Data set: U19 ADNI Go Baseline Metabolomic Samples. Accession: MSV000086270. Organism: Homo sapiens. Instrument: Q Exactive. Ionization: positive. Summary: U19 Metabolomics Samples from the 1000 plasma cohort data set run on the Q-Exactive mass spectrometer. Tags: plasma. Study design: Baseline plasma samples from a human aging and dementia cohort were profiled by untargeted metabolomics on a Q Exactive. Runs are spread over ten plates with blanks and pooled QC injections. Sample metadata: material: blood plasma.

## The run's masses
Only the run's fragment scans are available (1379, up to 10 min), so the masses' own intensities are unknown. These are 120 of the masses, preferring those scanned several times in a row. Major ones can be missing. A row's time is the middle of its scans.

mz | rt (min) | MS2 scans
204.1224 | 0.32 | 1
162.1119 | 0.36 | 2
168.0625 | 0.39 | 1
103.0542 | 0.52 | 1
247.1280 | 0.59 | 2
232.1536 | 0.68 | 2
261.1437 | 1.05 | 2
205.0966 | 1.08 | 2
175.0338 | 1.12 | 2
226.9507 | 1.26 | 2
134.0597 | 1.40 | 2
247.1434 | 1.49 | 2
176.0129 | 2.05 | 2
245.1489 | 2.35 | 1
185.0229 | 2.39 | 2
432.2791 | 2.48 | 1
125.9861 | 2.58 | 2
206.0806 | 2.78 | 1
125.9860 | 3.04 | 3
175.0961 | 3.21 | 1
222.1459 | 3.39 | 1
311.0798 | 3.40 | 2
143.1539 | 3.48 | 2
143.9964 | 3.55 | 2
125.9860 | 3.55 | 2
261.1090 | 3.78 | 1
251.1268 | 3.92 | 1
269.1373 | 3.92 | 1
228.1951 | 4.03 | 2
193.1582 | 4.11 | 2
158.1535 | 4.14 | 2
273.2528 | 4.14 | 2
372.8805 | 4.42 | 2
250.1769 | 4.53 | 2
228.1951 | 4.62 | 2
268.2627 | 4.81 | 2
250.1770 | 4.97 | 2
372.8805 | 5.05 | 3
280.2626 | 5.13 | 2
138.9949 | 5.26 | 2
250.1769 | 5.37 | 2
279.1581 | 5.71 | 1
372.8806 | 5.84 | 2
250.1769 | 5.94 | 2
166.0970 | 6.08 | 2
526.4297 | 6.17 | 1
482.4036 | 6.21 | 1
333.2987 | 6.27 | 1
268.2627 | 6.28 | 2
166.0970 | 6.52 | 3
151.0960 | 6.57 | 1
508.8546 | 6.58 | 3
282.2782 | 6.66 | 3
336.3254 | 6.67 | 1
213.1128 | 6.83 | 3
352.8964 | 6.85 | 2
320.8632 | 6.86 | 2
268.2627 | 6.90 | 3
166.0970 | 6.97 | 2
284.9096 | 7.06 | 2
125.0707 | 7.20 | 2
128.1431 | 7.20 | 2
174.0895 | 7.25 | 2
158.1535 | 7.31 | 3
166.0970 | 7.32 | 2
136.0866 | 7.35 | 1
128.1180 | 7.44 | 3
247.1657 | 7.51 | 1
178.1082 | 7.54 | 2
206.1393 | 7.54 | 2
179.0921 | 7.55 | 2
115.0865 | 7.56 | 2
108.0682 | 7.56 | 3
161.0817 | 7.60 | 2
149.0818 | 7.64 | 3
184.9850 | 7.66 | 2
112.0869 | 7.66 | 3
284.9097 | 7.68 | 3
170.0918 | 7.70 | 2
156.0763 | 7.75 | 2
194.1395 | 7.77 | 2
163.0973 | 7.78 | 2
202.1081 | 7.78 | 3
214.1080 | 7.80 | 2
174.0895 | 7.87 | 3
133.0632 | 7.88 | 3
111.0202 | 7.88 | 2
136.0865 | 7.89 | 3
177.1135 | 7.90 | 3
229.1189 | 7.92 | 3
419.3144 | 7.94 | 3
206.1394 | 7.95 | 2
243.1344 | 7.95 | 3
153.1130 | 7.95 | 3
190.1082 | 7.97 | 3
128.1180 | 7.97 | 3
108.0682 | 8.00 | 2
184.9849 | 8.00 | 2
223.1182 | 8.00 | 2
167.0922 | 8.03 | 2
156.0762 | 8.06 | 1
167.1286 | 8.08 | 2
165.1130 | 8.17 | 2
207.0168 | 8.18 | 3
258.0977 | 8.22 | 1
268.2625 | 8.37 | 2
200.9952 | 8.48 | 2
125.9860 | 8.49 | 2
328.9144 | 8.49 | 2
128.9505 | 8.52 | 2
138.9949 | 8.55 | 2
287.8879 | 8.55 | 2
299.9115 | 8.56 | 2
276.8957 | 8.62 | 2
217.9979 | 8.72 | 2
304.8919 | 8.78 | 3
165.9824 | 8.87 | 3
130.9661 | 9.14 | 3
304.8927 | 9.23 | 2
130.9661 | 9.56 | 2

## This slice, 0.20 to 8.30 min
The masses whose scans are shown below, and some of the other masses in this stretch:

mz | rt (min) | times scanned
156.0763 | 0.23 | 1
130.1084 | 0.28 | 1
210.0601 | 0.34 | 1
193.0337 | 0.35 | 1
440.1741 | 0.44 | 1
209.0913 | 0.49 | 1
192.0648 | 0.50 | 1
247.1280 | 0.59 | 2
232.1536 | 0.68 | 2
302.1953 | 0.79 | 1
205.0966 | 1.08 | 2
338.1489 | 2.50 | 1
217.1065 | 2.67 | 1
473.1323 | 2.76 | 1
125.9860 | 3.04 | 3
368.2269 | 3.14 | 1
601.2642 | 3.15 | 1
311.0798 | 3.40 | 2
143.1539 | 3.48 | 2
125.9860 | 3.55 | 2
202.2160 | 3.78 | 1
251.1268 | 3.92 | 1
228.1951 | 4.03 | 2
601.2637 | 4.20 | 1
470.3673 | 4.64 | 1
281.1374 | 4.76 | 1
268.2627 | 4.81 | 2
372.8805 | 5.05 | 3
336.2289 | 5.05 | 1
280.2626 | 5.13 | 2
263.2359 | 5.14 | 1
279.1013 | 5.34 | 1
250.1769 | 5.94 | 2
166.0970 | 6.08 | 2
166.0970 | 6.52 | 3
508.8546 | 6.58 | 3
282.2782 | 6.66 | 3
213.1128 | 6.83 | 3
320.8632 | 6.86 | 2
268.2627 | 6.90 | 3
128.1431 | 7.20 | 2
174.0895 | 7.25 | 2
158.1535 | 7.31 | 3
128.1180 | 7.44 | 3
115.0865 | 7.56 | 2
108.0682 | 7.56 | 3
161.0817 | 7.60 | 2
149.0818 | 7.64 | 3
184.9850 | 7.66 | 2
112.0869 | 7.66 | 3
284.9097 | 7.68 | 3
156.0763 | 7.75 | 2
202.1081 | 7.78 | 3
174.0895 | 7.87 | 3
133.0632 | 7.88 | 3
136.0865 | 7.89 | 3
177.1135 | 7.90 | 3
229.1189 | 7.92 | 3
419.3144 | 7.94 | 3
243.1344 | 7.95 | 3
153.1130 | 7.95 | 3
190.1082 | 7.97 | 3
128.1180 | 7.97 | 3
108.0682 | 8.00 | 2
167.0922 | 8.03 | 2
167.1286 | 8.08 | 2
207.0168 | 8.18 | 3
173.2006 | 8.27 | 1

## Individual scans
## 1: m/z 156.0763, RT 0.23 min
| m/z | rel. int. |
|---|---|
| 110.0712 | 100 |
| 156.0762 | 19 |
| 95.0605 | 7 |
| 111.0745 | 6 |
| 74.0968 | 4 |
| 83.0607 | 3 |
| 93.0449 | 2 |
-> histidine, NC(Cc1c[nH]cn1)C(=O)O; C6H9N3O2, [M+H]+. No standard was run.
Chance of each structure for C6H9N3O2 [M+H]+: histidine, NC(Cc1c[nH]cn1)C(=O)O, p=0.91; none of these, p=0.09
Peak assignments: 95.0605 C5H7N2+ (CH3NO2 lost); 110.0712 C5H8N3+ histidine immonium; 156.0762 precursor

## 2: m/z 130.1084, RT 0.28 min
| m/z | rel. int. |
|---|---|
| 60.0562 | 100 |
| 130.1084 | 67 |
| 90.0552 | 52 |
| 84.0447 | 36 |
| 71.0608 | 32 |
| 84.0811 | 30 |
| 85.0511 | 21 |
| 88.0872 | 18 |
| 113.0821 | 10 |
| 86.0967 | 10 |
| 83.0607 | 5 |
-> C4H12N5+; most likely C4H11N5 as [M+H]+. No structure assigned.
Peak assignments: 71.0608 C3H7N2+ (CH5N3 lost); 88.0872 C3H10N3+ (CH2N2 lost); 113.0821 C4H9N4+ (NH3 lost); 130.1084 precursor

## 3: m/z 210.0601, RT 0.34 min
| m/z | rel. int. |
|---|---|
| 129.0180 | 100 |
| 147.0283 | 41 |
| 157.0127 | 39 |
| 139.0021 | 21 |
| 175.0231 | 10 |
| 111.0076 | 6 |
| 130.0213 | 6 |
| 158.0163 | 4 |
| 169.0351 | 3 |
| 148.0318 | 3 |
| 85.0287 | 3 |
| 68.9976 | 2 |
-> Putatively Citric acid (C6H8O7, [M+NH4]+): O=C(O)CC(O)(CC(=O)O)C(=O)O No standard was run, so an isomer is possible.
Peak assignments: 68.9976 C3HO2+; 111.0076 C5H3O3+; 129.0180 C5H5O4+; 147.0283 C5H7O5+ (CH5NO2 lost); 157.0127 C6H5O5+ (2 H2O + NH3 lost); 175.0231 C6H7O6+ (H2O + NH3 lost)

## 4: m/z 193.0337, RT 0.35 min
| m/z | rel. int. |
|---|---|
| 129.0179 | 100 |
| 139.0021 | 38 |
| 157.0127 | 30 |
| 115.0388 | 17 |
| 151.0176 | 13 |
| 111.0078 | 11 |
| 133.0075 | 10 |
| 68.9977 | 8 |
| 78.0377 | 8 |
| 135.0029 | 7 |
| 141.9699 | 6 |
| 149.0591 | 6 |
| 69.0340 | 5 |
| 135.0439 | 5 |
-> Appears at about the same time as scan 3, and the two masses fit one molecule, C6H8O7, as [M+NH4]+ there and [M+H]+ here. Tentatively Citric acid, O=C(O)CC(O)(CC(=O)O)C(=O)O (C6H8O7, [M+H]+).
Chance of each structure for C6H8O7 [M+H]+: Citric acid, O=C(O)CC(O)(CC(=O)O)C(=O)O, p=0.63; 2-(dioxiran-3-ylmethyl)-2-hydroxybutanedioic acid, O=C(O)CC(O)(CC1OO1)C(=O)O, p=0.10; 2-[(3R)-3,5,5-trihydroxy-2-oxooxolan-3-yl]acetic acid, O=C(O)CC1(O)CC(O)(O)OC1=O, p=0.08; 2-(1-hydroperoxyethenyl)-2-hydroxybutanedioic acid, C=C(OO)C(O)(CC(=O)O)C(=O)O, p=0.04; none of these, p=0.15
Peak assignments: 68.9977 C3HO2+; 69.0340 C4H5O+; 111.0078 C5H3O3+; 115.0388 C5H7O3+ (CH2O4 lost); 129.0179 C5H5O4+ (CH2O2 + H2O lost); 157.0127 C6H5O5+ (2 H2O lost)

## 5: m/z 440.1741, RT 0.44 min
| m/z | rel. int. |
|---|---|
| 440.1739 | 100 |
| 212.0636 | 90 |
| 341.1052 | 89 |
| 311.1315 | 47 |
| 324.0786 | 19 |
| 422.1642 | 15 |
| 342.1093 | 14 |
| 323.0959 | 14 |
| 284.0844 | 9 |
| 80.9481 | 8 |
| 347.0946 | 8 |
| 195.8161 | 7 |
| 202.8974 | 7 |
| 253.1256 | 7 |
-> C16H27N5NaO8+; most likely C16H27N5O8 as [M+Na]+. No structure assigned.
Chance of each structure for C16H27N5O8 [M+Na]+: CC(C)C(NC(=O)CNC(=O)C(CC(N)=O)NC(=O)CCC(N)C(=O)O)C(=O)O (in silico), p=0.11; none of these, p=0.89
Peak assignments: 212.0636 C6H11N3NaO4+; 284.0844 C9H15N3NaO6+; 311.1315 C11H20N4NaO5+; 323.0959 C11H16N4NaO6+; 422.1642 C16H25N5NaO7+ (H2O lost); 440.1739 precursor

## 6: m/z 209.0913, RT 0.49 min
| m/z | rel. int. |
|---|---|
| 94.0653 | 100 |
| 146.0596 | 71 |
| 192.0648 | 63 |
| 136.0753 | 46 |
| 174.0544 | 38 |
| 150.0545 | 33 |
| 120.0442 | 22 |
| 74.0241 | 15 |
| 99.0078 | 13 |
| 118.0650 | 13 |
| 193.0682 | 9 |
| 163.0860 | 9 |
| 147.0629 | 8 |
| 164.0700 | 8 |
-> C10H12N2O3, seen as [M+H]+. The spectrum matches Kynurenine, Nc1ccccc1C(=O)CC(N)C(=O)O (MSI level 2). A positional isomer or stereoisomer could give the same spectrum.
Peak assignments: 74.0241 C2H4NO2+; 94.0653 C6H8N+ from *c1ccccc1N; 99.0078 C4H3O3+; 118.0650 C8H8N+ (C2H5NO3 lost); 120.0442 C7H6NO+ from *C(=O)c1ccccc1N; 136.0753 C8H10NO+ from *CC(=O)c1ccccc1N; 146.0596 C9H8NO+ (CH5NO2 lost); 150.0545 C8H8NO2+ (C2H5NO lost); 163.0860 C9H11N2O+ (CH2O2 lost); 164.0700 C9H10NO2+ (CH3NO lost); 174.0544 C10H8NO2+ (H2O + NH3 lost); 192.0648 C10H10NO3+ (NH3 lost)

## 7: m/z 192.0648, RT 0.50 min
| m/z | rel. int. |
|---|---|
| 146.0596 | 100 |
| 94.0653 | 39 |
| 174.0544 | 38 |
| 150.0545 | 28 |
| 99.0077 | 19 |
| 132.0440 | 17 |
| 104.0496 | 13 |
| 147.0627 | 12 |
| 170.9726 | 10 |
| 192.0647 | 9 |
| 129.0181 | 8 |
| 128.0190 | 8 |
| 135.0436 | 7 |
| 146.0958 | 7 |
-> Comes out with scan 6, and together they fit one molecule, C10H12N2O3, as [M+H]+ there and [M+H-NH3]+ here. So this ion is probably C10H10NO3+.
Peak assignments: 94.0653 C6H8N+ (C4H2O3 lost); 99.0077 C4H3O3+ (C6H7N lost); 104.0496 C7H6N+ (C3H4O3 lost); 132.0440 C8H6NO+ (C2H4O2 lost); 135.0436 C8H7O2+ (C2H3NO lost); 146.0596 C9H8NO+ (CH2O2 lost); 150.0545 C8H8NO2+ (C2H2O lost); 174.0544 C10H8NO2+ (H2O lost); 192.0647 precursor

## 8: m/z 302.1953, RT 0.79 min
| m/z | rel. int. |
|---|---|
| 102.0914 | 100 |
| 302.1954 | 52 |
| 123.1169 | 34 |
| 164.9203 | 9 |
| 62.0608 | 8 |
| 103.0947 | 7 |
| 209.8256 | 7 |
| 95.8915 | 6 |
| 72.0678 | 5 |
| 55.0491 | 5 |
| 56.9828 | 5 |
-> Ion formula probably C15H28NO5+. This scan alone may not settle the call.
Peak assignments: 62.0608 C2H8NO+; 102.0914 C5H12NO+; 123.1169 C9H15+; 302.1954 precursor

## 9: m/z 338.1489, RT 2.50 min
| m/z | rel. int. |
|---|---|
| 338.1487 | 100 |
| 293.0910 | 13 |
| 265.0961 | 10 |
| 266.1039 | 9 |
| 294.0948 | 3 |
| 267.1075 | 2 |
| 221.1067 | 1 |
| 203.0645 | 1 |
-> [M+H]+ of C19H19N3O3, probably Zolpidem carboxylic acid, Cc1ccc2nc(-c3ccc(C(=O)O)cc3)c(CC(=O)N(C)C)n2c1.
Chance of each structure for C19H19N3O3 [M+H]+: Zolpidem carboxylic acid, Cc1ccc2nc(-c3ccc(C(=O)O)cc3)c(CC(=O)N(C)C)n2c1, p=0.86; Cc1ccc(-c2nc3ccc(C(=O)O)cn3c2CC(=O)N(C)C)cc1, p=0.09; none of these, p=0.05
Peak assignments: 221.1067 C15H13N2+; 265.0961 C16H13N2O2+ from *Cc1c(-c2ccc(C(=O)O)cc2)nc2ccc(C)cn12; 266.1039 C16H14N2O2+•; 293.0910 C17H13N2O3+ (C2H7N lost); 338.1487 precursor

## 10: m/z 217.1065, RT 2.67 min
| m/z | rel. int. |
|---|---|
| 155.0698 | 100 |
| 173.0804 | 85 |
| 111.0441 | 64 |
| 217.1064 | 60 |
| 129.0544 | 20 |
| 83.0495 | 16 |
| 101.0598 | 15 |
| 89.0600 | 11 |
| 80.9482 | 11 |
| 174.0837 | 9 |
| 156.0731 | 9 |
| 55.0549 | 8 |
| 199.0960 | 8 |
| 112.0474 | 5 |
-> Ion formula C10H17O5+; adduct and structure open.
Peak assignments: 55.0549 C4H7+; 83.0495 C5H7O+; 89.0600 C4H9O2+; 101.0598 C5H9O2+; 111.0441 C6H7O2+; 129.0544 C6H9O3+ (C4H8O2 lost); 155.0698 C8H11O3+ (C2H6O2 lost); 173.0804 C8H13O4+ (C2H4O lost); 199.0960 C10H15O4+ (H2O lost); 217.1064 precursor

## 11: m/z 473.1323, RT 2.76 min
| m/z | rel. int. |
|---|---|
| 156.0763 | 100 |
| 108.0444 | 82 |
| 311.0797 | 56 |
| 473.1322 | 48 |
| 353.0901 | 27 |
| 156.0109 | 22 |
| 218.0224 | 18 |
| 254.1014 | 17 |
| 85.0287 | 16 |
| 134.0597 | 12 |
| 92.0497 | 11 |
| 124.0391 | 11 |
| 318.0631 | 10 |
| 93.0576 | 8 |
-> C18H25N4O9S+; most likely C18H24N4O9S as [M+H]+. No structure assigned. Class: Benzene and substituted derivatives.
Chance of each structure for C18H24N4O9S [M+H]+: COc1cc(NS(=O)(=O)c2ccc(NC3OC(CO)C(O)C(O)C3O)cc2)nc(OC)n1 (in silico), p=0.18; none of these, p=0.82
Peak assignments: 85.0287 C4H5O2+; 92.0497 C6H6N+; 108.0444 C6H6NO+; 124.0391 C6H6NO2+; 134.0597 C8H8NO+; 156.0109 C6H6NO2S+; 156.0763 C6H10N3O2+; 254.1014 C12H16NO5+; 311.0797 C12H15N4O4S+; 318.0631 C12H16NO7S+; 473.1322 precursor

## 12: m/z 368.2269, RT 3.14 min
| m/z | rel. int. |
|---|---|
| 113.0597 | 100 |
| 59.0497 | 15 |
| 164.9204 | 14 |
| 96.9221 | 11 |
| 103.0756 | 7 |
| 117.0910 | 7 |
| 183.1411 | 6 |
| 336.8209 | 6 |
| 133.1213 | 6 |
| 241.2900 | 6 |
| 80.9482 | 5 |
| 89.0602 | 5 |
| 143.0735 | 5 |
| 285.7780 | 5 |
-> C16H34NO8+; most likely C16H30O8 as [M+NH4]+. No structure assigned.
Chance of each structure for C16H30O8 [M+NH4]+: C=C(C)C(=O)OCCOCCOCCOCCOCCOCCO, p=0.24; none of these, p=0.76
Peak assignments: 59.0497 C3H7O+; 89.0602 C4H9O2+; 103.0756 C5H11O2+; 113.0597 C6H9O2+; 117.0910 C6H13O2+; 133.1213 C7H17O2+

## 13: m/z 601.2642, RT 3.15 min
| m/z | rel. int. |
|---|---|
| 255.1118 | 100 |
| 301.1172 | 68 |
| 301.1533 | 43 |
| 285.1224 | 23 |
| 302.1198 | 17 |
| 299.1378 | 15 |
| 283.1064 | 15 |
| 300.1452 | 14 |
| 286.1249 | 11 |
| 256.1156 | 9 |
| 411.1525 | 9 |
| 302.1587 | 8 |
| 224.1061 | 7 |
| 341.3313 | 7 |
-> C33H37N4O7+; most likely C33H36N4O7 as [M+H]+. No structure assigned. Class: Tetrapyrroles and derivatives.
Peak assignments: 224.1061 C15H14NO+; 255.1118 C15H15N2O2+; 283.1064 C16H15N2O3+; 285.1224 C16H17N2O3+; 299.1378 C17H19N2O3+; 301.1172 C16H17N2O4+; 301.1533 C17H21N2O3+

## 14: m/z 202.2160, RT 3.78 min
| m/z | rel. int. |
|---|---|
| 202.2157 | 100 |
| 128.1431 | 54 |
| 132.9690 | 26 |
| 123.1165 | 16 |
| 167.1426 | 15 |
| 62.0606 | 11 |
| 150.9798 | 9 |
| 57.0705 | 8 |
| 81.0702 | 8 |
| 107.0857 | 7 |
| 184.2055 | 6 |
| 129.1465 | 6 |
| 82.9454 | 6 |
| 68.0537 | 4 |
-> Ion formula C12H28NO+; adduct and structure open.
Peak assignments: 57.0705 C4H9+; 62.0606 C2H8NO+; 81.0702 C6H9+; 128.1431 C8H18N+ (C4H10O lost); 184.2055 C12H26N+ (H2O lost); 202.2157 precursor

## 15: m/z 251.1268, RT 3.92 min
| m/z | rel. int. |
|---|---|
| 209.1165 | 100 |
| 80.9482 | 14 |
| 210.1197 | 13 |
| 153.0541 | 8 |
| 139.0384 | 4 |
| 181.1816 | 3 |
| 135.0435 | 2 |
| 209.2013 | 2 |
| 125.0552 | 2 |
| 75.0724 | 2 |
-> Ion formula C14H19O4+; adduct and structure open.
Chance of each structure: CCCCCc1oc(CCC(=O)O)c(C(=O)O)c1C as [M+H-H2O]+, p=0.12; (7-methoxy-2,2-dimethyl-3,4-dihydrochromen-6-yl) acetate, COc1cc2c(cc1OC(C)=O)CCC(C)(C)O2 as [M+H]+, p=0.10; none of these, p=0.78
Peak assignments: 139.0384 C7H7O3+; 153.0541 C8H9O3+ (C6H10O lost); 209.1165 C12H17O3+ (C2H2O lost)

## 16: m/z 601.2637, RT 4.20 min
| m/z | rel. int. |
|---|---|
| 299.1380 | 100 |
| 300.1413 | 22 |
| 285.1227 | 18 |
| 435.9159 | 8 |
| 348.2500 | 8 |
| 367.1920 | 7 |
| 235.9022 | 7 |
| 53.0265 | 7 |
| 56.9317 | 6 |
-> C33H37N4O7+; most likely C33H36N4O7 as [M+H]+. No structure assigned.
Chance of each structure for C33H36N4O7 [M+H]+: C=CC1=C(C)C(=Cc2[nH]c(Cc3[nH]c(C=C4NC(=O)C(C)=C4C=C)c(C)c3CCC(=O)O)c(CCC(=O)O)c2C)[NH+]([O-])C1=O, p=0.05; C=CC1=C(C)C(=Cc2[nH]c(Cc3[nH]c(C4OC45NC(=O)C(C)=C5C=C)c(C)c3CCC(=O)O)c(CCC(=O)O)c2C)NC1=O, p=0.04; C=CC1=C(C)C(=Cc2[nH]c(Cc3[nH]c(C=C4NC(=O)C(C)=C4C4CO4)c(C)c3CCC(=O)O)c(CCC(=O)O)c2C)NC1=O (in silico), p=0.04; none of these, p=0.87
Peak assignments: 285.1227 C16H17N2O3+; 299.1380 C17H19N2O3+; 367.1920 C24H23N4+

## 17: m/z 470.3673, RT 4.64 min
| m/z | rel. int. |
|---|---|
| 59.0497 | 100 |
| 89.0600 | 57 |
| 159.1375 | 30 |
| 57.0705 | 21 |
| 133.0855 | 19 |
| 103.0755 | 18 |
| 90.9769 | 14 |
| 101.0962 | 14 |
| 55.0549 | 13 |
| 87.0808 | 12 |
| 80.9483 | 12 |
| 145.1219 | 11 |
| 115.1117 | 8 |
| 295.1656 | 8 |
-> C23H52NO8+; most likely C23H48O8 as [M+NH4]+. No structure assigned.
Chance of each structure for C23H48O8 [M+NH4]+: CCCCOCCCOCCOCCOCCOCCOCCOCCOCCCC (in silico), p=0.08; CCCCCOCCOCCOCCOCCOCCOCCOCCOCCCC, p=0.04; none of these, p=0.88
Peak assignments: 55.0549 C4H7+; 57.0705 C4H9+; 59.0497 C3H7O+; 87.0808 C5H11O+; 89.0600 C4H9O2+; 101.0962 C6H13O+; 103.0755 C5H11O2+; 115.1117 C7H15O+; 133.0855 C6H13O3+; 145.1219 C8H17O2+; 159.1375 C9H19O2+

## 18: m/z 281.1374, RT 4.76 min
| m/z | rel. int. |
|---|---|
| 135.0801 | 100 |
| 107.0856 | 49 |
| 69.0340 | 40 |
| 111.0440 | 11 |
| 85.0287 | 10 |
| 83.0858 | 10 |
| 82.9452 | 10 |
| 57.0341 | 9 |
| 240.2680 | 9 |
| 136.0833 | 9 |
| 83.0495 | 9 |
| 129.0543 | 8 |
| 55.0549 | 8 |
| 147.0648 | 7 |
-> Ion formula C15H21O5+; adduct and structure open.
Chance of each structure for C15H22O6 [M+H-H2O]+: Cc1ccc(C2OC(CO)C(O)C(C(O)CO)O2)cc1C, p=0.27; Cc1ccc(C2OCC(O)C(C(O)C(O)CO)O2)cc1C, p=0.09; Cc1ccc(C2OCC(O)C(C(O)C(O)CO)O2)c(C)c1, p=0.07; none of these, p=0.57
Peak assignments: 55.0549 C4H7+; 57.0341 C3H5O+; 69.0340 C4H5O+; 83.0495 C5H7O+; 83.0858 C6H11+; 85.0287 C4H5O2+; 107.0856 C8H11+; 111.0440 C6H7O2+; 129.0543 C6H9O3+; 135.0801 C9H11O+; 147.0648 C6H11O4+

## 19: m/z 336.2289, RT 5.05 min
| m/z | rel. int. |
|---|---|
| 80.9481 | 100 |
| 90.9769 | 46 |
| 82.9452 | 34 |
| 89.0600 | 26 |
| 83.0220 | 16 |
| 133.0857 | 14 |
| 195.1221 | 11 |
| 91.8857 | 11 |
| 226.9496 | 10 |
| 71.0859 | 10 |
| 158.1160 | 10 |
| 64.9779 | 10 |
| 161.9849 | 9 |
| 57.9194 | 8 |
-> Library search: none. Formula: undetermined. Small ions: 133.0857 C6H13O3+, 89.0600 C4H9O2+. Often a marker: 89.0600 (polyethylene glycol unit); isomers are possible.

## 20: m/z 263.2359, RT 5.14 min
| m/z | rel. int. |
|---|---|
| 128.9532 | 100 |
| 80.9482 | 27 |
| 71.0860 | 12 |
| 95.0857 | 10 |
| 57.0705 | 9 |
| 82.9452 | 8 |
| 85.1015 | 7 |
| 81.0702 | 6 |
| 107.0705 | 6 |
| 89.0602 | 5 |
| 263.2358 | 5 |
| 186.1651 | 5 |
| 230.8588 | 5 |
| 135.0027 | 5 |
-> Likely inorganic or metal-containing ion.

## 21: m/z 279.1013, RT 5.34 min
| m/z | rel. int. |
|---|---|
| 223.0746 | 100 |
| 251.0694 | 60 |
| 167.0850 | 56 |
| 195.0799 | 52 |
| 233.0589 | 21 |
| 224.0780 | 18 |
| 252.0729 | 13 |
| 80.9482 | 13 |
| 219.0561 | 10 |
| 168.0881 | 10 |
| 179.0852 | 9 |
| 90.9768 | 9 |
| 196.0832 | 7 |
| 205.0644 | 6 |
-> C18H15O3+; most likely C18H14O3 as [M+H]+. No structure assigned.
Chance of each structure for C18H14O3 [M+H]+: 2-ethoxy-3-phenylnaphthalene-1,4-dione, CCOC1=C(c2ccccc2)C(=O)c2ccccc2C1=O, p=0.34; 2-ethoxy-6-phenylnaphthalene-1,4-dione, CCOC1=CC(=O)c2cc(-c3ccccc3)ccc2C1=O, p=0.12; 2-(4-ethoxyphenyl)naphthalene-1,4-dione, CCOc1ccc(C2=CC(=O)c3ccccc3C2=O)cc1, p=0.05; 2-ethoxy-5-phenylnaphthalene-1,4-dione, CCOC1=CC(=O)c2c(cccc2-c2ccccc2)C1=O, p=0.03; none of these, p=0.46
Peak assignments: 167.0850 C13H11+; 179.0852 C14H11+; 195.0799 C14H11O+ (C4H4O2 lost); 205.0644 C15H9O+ (C3H6O2 lost); 223.0746 C15H11O2+ (C3H4O lost); 233.0589 C16H9O2+ (C2H6O lost); 251.0694 C16H11O3+ (C2H4 lost)

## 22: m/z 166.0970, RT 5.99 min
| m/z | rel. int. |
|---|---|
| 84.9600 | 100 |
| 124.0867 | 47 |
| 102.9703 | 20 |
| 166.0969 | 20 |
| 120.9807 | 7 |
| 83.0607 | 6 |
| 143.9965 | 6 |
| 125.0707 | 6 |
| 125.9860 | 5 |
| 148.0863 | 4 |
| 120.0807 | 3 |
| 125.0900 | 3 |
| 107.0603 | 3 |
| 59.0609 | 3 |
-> C8H12N3O+; most likely C8H11N3O as [M+H]+. No structure assigned. Some main peaks are unassigned, so the spectrum may be mixed.

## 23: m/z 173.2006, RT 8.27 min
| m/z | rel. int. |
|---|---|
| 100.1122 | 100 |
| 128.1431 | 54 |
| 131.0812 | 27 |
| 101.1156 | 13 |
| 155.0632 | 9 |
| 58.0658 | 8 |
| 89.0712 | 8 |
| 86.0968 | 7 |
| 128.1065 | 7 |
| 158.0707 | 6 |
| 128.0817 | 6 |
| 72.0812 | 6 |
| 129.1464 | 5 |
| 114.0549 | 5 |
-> C10H25N2+; most likely C10H24N2 as [M+H]+. No structure assigned.
Peak assignments: 58.0658 C3H8N+; 72.0812 C4H10N+; 86.0968 C5H12N+ (C5H13N lost); 100.1122 C6H14N+ (C4H11N lost); 128.1431 C8H18N+ (C2H7N lost)

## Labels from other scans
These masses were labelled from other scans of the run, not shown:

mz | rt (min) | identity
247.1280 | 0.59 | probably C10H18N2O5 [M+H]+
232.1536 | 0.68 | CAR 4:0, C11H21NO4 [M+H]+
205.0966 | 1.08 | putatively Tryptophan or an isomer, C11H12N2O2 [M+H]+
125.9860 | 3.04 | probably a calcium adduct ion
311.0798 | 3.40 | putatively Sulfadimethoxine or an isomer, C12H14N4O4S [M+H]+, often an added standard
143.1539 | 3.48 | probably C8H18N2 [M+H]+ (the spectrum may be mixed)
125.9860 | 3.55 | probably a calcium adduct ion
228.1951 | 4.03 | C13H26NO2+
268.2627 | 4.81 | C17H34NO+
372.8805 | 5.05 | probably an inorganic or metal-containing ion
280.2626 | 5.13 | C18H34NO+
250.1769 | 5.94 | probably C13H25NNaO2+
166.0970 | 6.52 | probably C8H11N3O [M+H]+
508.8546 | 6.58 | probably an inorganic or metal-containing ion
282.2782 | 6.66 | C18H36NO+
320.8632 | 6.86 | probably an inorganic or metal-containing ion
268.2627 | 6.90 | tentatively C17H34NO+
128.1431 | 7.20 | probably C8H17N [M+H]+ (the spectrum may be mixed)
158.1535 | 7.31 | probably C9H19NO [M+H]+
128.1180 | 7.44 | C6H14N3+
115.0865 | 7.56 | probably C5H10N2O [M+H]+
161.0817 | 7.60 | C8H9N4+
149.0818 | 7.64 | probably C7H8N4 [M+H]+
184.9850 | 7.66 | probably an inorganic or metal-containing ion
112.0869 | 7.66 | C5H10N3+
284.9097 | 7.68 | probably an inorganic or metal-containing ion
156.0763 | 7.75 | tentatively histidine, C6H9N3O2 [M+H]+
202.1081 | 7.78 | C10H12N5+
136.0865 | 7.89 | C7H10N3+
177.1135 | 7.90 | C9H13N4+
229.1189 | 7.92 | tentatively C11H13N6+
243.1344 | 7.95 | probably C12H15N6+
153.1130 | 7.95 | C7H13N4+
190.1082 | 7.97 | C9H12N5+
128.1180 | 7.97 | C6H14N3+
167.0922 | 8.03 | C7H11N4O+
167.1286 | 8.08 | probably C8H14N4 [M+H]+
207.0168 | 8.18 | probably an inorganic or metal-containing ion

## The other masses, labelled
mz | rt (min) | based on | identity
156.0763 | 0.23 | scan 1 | histidine, C6H9N3O2 [M+H]+
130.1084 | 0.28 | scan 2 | probably C4H11N5 [M+H]+
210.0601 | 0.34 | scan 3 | putatively Citric acid, C6H8O7 [M+NH4]+
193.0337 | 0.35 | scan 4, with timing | probably [M+H]+ of the molecule that gives 210.0601 (putatively Citric acid)
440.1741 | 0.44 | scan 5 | probably C16H27N5O8 [M+Na]+
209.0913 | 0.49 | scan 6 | putatively Kynurenine, C10H12N2O3 [M+H]+
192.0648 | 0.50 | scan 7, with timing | probably [M+H-NH3]+ of the molecule that gives 209.0913 (putatively Kynurenine)
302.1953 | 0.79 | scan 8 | tentatively C15H28NO5+
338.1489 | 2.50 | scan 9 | likely Zolpidem carboxylic acid, C19H19N3O3 [M+H]+
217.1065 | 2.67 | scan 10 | C10H17O5+
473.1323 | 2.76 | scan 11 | probably C18H24N4O9S [M+H]+
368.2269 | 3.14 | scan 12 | probably C16H30O8 [M+NH4]+
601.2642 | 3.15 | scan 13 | probably C33H36N4O7 [M+H]+
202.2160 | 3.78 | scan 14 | C12H28NO+
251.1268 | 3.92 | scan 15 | C14H19O4+
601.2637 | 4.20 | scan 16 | probably C33H36N4O7 [M+H]+
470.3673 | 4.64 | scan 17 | probably C23H48O8 [M+NH4]+
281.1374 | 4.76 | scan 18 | C15H21O5+
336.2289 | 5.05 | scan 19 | unknown
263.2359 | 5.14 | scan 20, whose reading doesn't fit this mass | unknown
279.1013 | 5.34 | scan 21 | probably C18H14O3 [M+H]+
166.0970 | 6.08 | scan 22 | probably C8H11N3O [M+H]+ (the spectrum may be mixed)
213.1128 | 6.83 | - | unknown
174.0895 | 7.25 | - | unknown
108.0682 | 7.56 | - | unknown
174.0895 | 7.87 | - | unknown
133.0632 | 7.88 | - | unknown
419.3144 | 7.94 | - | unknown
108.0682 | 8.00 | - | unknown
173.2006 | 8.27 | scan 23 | probably C10H24N2 [M+H]+

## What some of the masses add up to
- At 0.34 min, 2 masses probably come from one molecule, putatively Citric acid (C6H8O7): 210.0601 [M+NH4]+ and 193.0337 [M+H]+.
- At 0.49 min, 2 masses probably come from one molecule, putatively Kynurenine (C10H12N2O3): 209.0913 [M+H]+ and 192.0648 [M+H-NH3]+.